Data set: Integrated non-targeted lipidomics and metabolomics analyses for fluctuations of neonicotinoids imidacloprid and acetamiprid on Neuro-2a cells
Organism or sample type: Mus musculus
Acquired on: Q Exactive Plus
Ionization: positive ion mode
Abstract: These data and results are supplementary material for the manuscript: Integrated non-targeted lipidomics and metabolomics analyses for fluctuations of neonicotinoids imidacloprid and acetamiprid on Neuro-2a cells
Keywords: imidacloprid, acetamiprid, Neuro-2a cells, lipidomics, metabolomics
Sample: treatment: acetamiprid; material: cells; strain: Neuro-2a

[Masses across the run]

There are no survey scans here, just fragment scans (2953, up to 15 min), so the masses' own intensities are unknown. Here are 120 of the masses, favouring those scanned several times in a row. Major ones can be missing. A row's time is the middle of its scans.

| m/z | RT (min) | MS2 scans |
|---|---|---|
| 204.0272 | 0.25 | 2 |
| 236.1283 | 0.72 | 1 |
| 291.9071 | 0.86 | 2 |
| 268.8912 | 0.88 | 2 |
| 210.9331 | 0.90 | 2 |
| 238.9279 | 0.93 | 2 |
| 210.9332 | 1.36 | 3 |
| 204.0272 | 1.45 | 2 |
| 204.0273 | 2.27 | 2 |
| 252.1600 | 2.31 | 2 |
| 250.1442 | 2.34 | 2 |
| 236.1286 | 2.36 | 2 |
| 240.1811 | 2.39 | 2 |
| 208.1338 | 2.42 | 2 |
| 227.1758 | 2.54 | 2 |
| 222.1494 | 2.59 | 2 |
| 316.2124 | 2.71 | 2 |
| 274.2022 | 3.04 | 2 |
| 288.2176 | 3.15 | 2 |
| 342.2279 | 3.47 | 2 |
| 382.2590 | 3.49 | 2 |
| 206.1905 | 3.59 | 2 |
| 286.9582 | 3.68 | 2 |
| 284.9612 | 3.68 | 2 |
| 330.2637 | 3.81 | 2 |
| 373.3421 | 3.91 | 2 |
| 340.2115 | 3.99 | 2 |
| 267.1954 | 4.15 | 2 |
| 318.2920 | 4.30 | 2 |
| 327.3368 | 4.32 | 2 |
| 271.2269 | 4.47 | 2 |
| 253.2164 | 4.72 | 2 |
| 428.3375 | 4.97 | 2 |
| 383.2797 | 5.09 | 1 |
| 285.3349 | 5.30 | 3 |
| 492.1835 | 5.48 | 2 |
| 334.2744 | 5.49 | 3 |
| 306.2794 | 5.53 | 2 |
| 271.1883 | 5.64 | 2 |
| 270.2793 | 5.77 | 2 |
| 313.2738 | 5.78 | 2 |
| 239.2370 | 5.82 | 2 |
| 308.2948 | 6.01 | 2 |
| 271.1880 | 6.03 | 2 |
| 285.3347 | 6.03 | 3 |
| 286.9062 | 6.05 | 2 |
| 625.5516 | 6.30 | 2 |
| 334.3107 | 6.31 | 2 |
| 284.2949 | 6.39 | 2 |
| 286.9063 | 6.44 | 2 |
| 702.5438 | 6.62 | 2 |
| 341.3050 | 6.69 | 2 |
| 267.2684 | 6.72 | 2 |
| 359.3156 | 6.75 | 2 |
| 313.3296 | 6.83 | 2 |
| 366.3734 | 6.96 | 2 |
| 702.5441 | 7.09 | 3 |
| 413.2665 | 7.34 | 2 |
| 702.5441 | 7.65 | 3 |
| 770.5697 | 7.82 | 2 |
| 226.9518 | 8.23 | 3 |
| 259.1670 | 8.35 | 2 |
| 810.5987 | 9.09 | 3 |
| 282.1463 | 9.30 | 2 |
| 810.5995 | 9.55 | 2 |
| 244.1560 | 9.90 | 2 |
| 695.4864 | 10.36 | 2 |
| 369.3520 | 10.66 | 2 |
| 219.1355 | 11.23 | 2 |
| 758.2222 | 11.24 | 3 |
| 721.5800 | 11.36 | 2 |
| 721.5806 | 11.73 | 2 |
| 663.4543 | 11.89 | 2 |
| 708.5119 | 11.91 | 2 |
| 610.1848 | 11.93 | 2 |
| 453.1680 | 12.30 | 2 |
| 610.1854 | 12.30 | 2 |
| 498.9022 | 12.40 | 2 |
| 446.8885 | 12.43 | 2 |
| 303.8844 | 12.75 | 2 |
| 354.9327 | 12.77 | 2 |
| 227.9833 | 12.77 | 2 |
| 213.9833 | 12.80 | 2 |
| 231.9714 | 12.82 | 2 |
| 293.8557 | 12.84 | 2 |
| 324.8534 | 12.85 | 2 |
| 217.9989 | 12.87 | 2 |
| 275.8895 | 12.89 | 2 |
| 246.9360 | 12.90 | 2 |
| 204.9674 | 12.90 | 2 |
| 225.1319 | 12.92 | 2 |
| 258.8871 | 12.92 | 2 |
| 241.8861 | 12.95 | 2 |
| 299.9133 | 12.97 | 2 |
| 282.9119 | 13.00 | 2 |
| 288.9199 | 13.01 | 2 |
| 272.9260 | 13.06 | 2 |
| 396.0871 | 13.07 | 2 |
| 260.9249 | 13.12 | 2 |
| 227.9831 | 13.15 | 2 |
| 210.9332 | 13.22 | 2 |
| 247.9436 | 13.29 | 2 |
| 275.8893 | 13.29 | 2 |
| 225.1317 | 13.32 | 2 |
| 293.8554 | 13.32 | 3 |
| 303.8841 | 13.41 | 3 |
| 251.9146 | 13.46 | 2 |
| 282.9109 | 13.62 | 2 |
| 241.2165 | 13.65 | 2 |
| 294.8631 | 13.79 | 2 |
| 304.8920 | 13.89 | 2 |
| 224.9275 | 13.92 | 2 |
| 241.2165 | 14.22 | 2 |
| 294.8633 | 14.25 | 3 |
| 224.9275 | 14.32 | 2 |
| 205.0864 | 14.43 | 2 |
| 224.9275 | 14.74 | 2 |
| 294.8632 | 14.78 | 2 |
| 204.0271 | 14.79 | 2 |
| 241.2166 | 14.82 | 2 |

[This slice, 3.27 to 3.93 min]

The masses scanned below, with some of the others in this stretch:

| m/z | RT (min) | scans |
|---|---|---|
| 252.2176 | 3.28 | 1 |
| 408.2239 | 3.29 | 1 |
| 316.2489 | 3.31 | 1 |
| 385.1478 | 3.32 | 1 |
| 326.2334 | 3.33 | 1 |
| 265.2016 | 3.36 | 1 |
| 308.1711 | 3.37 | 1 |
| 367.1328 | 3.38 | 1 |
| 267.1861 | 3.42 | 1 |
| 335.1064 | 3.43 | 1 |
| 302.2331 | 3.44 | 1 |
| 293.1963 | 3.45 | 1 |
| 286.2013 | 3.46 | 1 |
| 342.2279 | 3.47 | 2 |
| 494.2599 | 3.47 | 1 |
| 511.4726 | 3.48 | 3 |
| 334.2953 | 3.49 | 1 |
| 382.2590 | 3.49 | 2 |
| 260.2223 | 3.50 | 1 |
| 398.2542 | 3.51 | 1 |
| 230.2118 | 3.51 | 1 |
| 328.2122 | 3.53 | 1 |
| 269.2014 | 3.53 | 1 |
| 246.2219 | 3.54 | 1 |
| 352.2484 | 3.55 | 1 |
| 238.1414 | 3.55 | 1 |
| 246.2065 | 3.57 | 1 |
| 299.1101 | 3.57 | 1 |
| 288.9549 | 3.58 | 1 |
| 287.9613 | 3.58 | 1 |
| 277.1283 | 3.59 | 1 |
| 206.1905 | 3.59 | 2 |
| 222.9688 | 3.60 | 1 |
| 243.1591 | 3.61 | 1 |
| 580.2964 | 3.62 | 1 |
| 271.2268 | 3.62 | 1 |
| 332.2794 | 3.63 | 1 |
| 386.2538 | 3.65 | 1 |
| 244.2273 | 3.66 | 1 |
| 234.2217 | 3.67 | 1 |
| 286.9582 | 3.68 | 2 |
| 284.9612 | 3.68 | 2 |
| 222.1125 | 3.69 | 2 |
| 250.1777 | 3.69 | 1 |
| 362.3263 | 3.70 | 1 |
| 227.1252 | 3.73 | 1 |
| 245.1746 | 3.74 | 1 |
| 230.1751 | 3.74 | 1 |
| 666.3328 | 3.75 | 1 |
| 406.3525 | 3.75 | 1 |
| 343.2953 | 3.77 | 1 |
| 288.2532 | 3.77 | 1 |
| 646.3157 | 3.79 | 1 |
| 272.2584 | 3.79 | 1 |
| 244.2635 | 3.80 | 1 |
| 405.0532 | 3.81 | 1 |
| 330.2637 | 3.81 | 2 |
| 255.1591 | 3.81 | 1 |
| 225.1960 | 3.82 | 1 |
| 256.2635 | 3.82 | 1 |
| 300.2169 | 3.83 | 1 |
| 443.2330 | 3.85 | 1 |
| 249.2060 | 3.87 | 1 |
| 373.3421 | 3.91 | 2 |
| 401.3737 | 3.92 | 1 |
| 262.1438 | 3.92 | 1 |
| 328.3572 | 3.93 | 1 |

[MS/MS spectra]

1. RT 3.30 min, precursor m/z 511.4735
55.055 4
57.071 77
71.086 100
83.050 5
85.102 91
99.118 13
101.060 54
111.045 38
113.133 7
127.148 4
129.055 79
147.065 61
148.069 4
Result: Composition C32H63O4+; not identified further. Likely class: Fatty Acyls.

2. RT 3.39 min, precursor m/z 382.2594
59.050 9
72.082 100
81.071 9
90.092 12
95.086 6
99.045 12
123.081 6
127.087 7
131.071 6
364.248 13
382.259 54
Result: Fragment formulas: 364.248 C21H34NO4+, 99.045 C5H7O2+, 90.092 C4H12NO+, 81.071 C6H9+, 72.082 C4H10N+, 59.050 C3H7O+. Formula C21H35NO5 ([M+H]+), rings plus double bonds: 5. No structure assigned.

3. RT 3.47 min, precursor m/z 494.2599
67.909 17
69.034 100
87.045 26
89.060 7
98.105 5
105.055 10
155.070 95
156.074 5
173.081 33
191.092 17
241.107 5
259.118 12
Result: C22H40NO11+; most likely C22H36O11 as [M+NH4]+. No structure assigned. Likely class: Carboxylic acids and derivatives.
Candidates for C22H36O11 [M+NH4]+, with the chance of each: CCOC(=O)CC(C)OC(=O)CC(C)OC(=O)CC(C)OC(=O)CC(C)OC(=O)CC(C)O (in silico) (0.19) | none of these (0.81)

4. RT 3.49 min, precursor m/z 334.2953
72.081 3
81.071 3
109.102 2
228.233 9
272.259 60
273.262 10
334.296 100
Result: Peaks explained: 272.259 C16H34NO2+, 228.233 C14H30NO+, 109.102 C8H13+, 81.071 C6H9+, 72.081 C4H10N+. [M+H]+ of C18H39NO4; probably 2-[2-[decyl-[2-(2-hydroxyethoxy)ethyl]amino]ethoxy]ethanol, CCCCCCCCCCN(CCOCCO)CCOCCO or a near isomer. Likely class: Organonitrogen compounds.

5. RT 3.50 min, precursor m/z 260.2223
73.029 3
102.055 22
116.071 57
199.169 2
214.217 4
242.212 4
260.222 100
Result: C14H30NO3+; most likely C14H29NO3 as [M+H]+. No structure assigned.

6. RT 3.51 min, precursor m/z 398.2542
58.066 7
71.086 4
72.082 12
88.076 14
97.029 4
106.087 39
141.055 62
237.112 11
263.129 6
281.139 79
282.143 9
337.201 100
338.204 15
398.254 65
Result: Tentative composition C21H36NO6+. A better scan would help confirm this.

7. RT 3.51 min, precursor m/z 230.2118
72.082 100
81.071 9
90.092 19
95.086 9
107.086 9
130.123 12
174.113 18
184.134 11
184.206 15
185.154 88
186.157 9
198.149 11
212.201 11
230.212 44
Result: C13H28NO2+; most likely C13H27NO2 as [M+H]+. No structure assigned.

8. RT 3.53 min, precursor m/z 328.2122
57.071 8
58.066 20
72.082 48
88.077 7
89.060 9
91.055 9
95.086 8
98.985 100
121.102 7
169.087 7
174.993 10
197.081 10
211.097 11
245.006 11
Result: Tentative composition C17H30NO5+. The call may need more than this one scan. Some main peaks are unassigned, so the spectrum may be mixed.

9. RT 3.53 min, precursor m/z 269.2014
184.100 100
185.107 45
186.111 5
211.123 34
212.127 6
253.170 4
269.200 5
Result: Assigned product ions: 253.170 C17H21N2+, 211.123 C14H15N2+, 185.107 C12H13N2+. C18H24N2, seen as [M+H]+. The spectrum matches 6PPD, CC(C)CC(C)Nc1ccc(Nc2ccccc2)cc1 (MSI level 2). The spectrum does not separate it from N-(4-Methylpentan-2-yl)-N-phenylbenzene-1,4-diamine (CC(C)CC(C)N(c1ccccc1)c1ccc(N)cc1).

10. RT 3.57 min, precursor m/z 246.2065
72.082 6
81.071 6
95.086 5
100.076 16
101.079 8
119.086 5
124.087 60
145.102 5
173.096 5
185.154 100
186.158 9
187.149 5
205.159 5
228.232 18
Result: Tentative composition C13H28NO3+.
Candidates for C13H27NO3 [M+H]+, with the chance of each: N,N-bis(2-hydroxyethyl)nonanamide, CCCCCCCCC(=O)N(CCO)CCO (0.18) | none of these (0.82)

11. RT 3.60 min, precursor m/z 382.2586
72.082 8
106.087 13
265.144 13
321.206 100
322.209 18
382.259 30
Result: Candidate ion formulas, none certain: C21H36NO5+, score 0.89. The first would be C21H35NO5 as [M+H]+. If C21H36NO5+: peaks explained: 321.206 C19H29O4+, 265.144 C15H21O4+, 106.087 C4H12NO2+. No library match.

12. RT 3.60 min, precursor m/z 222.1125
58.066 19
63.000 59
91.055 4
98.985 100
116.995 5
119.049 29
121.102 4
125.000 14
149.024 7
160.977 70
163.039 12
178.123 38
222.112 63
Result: Mass differences fit CO2 to 178.123, C3H9N to 163.039. Peaks explained: 178.123 C11H16NO+, 119.049 C8H7O+, 58.066 C3H8N+. Tentative composition C12H16NO3+. Some main peaks are unassigned, so the spectrum may be mixed.

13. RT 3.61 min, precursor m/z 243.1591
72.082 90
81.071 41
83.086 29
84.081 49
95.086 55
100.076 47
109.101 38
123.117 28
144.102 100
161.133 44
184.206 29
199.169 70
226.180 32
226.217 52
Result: Mass differences fit CO2 to 199.169. Low-mass fragments fit 109.101 C8H13+, 95.086 C7H11+, 84.081 C5H10N+, 81.071 C6H9+, 72.082 C4H10N+. No confident formula. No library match.

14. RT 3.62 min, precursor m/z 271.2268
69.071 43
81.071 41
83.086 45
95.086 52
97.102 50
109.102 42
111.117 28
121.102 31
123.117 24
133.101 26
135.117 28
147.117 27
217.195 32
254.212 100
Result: Mass differences fit 3 H2O to 217.195. Peaks explained: 97.102 C7H13+, 95.086 C7H11+, 83.086 C6H11+, 69.071 C5H9+. C16H31O3+; most likely C16H30O3 as [M+H]+. No structure assigned.

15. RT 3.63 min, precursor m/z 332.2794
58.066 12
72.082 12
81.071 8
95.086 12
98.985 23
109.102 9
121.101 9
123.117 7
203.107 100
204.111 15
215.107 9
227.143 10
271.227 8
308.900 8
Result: Tentative composition C18H38NO4+. The call may need more than this one scan. Some main peaks are unassigned, so the spectrum may be mixed.

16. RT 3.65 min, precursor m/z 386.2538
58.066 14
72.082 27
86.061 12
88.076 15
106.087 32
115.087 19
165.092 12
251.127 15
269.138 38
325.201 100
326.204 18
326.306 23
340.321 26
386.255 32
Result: Tentative composition C20H36NO6+.

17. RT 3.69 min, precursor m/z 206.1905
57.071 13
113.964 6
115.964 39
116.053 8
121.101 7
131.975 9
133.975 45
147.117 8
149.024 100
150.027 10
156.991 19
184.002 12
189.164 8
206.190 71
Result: Low-mass fragments fit 147.117 C11H15+, 121.101 C9H13+, 57.071 C4H9+. No confident formula. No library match.

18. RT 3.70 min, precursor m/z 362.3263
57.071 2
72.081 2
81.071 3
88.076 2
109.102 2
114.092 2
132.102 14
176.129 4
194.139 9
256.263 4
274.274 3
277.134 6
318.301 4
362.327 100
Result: Tentative composition C20H44NO4+. A better scan would help confirm this.

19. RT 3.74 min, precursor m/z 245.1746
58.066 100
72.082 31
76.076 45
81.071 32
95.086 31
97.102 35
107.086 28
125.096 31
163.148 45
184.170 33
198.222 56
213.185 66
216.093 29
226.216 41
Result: Assigned ions: 163.148 C12H19+, 125.096 C8H13O+, 107.086 C8H11+, 97.102 C7H13+, 95.086 C7H11+, 81.071 C6H9+. Composition C13H25O4+; not identified further.

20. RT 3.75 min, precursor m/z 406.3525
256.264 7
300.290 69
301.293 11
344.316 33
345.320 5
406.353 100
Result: Tentatively CCCCCCCCCCCCN(CCOCCO)CCOCCOCCO or a related isomer (C22H47NO5, [M+H]+). Likely class: Organonitrogen compounds.

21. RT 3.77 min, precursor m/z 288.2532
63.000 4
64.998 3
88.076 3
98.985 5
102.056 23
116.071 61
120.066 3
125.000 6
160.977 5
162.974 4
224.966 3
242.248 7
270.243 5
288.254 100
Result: Mass differences fit CH2O2 to 242.248. Tentatively 2-(dodecylamino)-3-hydroxybutanoic acid, CCCCCCCCCCCCNC(C(=O)O)C(C)O or a related isomer (C16H33NO3, [M+H]+).

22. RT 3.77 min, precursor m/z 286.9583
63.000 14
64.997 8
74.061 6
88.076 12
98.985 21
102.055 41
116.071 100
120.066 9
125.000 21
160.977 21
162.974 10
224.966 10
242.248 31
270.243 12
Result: Tentative composition C6H13Cl3O4P+. The selected precursor is its M+2 isotope peak.

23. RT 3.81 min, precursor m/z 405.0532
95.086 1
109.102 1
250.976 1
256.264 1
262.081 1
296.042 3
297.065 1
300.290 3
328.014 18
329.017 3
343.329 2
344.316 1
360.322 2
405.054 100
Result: Low-mass fragments fit 109.102 C8H13+, 95.086 C7H11+. Candidate ion formulas, none certain: C13H17N4O7S2+, score 0.13. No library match.

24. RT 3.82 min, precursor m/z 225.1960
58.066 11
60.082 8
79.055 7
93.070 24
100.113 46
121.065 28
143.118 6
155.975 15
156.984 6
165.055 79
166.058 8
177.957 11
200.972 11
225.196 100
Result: Tentative composition C13H25N2O+.

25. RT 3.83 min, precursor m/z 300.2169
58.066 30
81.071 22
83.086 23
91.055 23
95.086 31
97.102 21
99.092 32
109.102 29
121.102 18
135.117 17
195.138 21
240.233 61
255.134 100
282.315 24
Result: Assigned product ions: 109.102 C8H13+, 95.086 C7H11+. Tentative composition C16H30NO4+.

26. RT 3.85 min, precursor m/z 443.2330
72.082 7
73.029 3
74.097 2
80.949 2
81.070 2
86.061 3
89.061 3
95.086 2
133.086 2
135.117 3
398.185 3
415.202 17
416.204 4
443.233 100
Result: Mass differences fit C2H4 to 415.202. Tentative composition C28H31N2O3+. A better scan would help confirm this.

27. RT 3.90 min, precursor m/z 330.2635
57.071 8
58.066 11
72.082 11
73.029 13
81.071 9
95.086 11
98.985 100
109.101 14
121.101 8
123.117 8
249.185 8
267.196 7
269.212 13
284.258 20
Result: Mass differences fit CH2O2 to 284.258. Fragments: 284.258 C17H34NO2+, 109.101 C8H13+. Composition C18H36NO4+; not identified further.

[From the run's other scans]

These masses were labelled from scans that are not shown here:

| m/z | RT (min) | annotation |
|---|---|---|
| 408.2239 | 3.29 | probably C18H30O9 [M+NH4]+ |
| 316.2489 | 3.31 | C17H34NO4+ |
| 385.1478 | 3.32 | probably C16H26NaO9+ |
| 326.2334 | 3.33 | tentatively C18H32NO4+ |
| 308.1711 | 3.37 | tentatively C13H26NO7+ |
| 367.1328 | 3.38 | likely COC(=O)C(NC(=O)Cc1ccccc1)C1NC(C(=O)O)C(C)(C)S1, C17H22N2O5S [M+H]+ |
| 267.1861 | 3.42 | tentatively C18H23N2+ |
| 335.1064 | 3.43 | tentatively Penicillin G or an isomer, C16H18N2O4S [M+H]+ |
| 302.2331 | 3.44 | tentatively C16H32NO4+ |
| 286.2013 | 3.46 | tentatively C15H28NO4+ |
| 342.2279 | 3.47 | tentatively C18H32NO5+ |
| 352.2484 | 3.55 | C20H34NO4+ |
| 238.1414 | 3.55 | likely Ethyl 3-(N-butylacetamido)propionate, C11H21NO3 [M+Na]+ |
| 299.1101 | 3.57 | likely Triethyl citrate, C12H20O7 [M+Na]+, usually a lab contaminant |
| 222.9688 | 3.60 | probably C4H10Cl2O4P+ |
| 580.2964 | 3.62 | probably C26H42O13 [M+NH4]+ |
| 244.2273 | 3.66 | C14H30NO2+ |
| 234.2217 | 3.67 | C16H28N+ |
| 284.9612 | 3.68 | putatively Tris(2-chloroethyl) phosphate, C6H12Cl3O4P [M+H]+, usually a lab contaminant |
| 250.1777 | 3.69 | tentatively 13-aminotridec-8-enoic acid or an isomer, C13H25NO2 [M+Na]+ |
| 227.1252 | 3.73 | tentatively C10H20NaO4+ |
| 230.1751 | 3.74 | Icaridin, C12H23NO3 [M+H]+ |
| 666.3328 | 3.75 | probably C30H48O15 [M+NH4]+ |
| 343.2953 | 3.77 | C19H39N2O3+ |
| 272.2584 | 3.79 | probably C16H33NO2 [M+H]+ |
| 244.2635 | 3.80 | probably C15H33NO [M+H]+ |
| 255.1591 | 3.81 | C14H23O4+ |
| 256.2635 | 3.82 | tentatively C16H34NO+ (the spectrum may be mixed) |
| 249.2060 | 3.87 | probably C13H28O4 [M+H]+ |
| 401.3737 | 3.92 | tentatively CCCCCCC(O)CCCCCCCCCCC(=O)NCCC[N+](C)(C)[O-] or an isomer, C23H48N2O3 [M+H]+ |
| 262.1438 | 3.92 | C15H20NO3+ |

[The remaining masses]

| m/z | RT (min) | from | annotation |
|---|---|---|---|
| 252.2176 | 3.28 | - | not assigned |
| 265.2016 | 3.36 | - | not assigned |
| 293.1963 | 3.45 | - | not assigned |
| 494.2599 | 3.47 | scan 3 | probably C22H36O11 [M+NH4]+ |
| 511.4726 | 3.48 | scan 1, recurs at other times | C32H63O4+ (perhaps background, or a peak's tail) |
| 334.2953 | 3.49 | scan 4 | likely 2-[2-[decyl-[2-(2-hydroxyethoxy)ethyl]amino]ethoxy]ethanol or an isomer, C18H39NO4 [M+H]+, usually a lab contaminant |
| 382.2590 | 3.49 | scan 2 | probably C21H35NO5 [M+H]+ |
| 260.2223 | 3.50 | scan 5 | probably C14H29NO3 [M+H]+ |
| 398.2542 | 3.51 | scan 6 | tentatively C21H36NO6+ |
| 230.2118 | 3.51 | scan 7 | probably C13H27NO2 [M+H]+ |
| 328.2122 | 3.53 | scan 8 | tentatively C17H30NO5+ (the spectrum may be mixed) |
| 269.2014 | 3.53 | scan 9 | putatively 6PPD or an isomer, C18H24N2 [M+H]+, usually a lab contaminant |
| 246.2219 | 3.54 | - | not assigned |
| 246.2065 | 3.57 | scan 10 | tentatively C13H28NO3+ |
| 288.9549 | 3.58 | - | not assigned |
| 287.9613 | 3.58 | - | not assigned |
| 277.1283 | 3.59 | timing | probably [M+H]+ of the molecule that gives 299.1101 (likely Triethyl citrate), usually a lab contaminant |
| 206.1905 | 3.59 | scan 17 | not assigned |
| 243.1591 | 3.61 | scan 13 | not assigned |
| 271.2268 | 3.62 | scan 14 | probably C16H30O3 [M+H]+ |
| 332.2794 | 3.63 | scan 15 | tentatively C18H38NO4+ (the spectrum may be mixed) |
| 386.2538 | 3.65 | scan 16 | tentatively C20H36NO6+ |
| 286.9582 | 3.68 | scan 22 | perhaps an isotope peak of C6H13Cl3O4P+ |
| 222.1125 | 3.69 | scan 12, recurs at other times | tentatively C12H16NO3+ (the spectrum may be mixed) (perhaps background, or a peak's tail) |
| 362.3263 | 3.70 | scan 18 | tentatively C20H44NO4+ |
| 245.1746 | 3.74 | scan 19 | probably C13H25O4+ |
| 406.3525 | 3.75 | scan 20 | tentatively CCCCCCCCCCCCN(CCOCCO)CCOCCOCCO or an isomer, C22H47NO5 [M+H]+, usually a lab contaminant |
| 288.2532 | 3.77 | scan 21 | tentatively 2-(dodecylamino)-3-hydroxybutanoic acid or an isomer, C16H33NO3 [M+H]+ |
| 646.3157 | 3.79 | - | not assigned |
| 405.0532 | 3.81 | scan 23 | not assigned |
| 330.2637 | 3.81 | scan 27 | probably C18H36NO4+ |
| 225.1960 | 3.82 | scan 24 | tentatively C13H25N2O+ |
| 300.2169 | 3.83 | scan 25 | tentatively C16H30NO4+ |
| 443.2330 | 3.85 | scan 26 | tentatively C28H31N2O3+ |
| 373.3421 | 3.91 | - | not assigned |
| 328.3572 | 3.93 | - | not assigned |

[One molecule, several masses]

- At 3.57 min, 2 masses probably come from one molecule, likely Triethyl citrate (C12H20O7), usually a lab contaminant: 299.1101 [M+Na]+ and 277.1283 [M+H]+.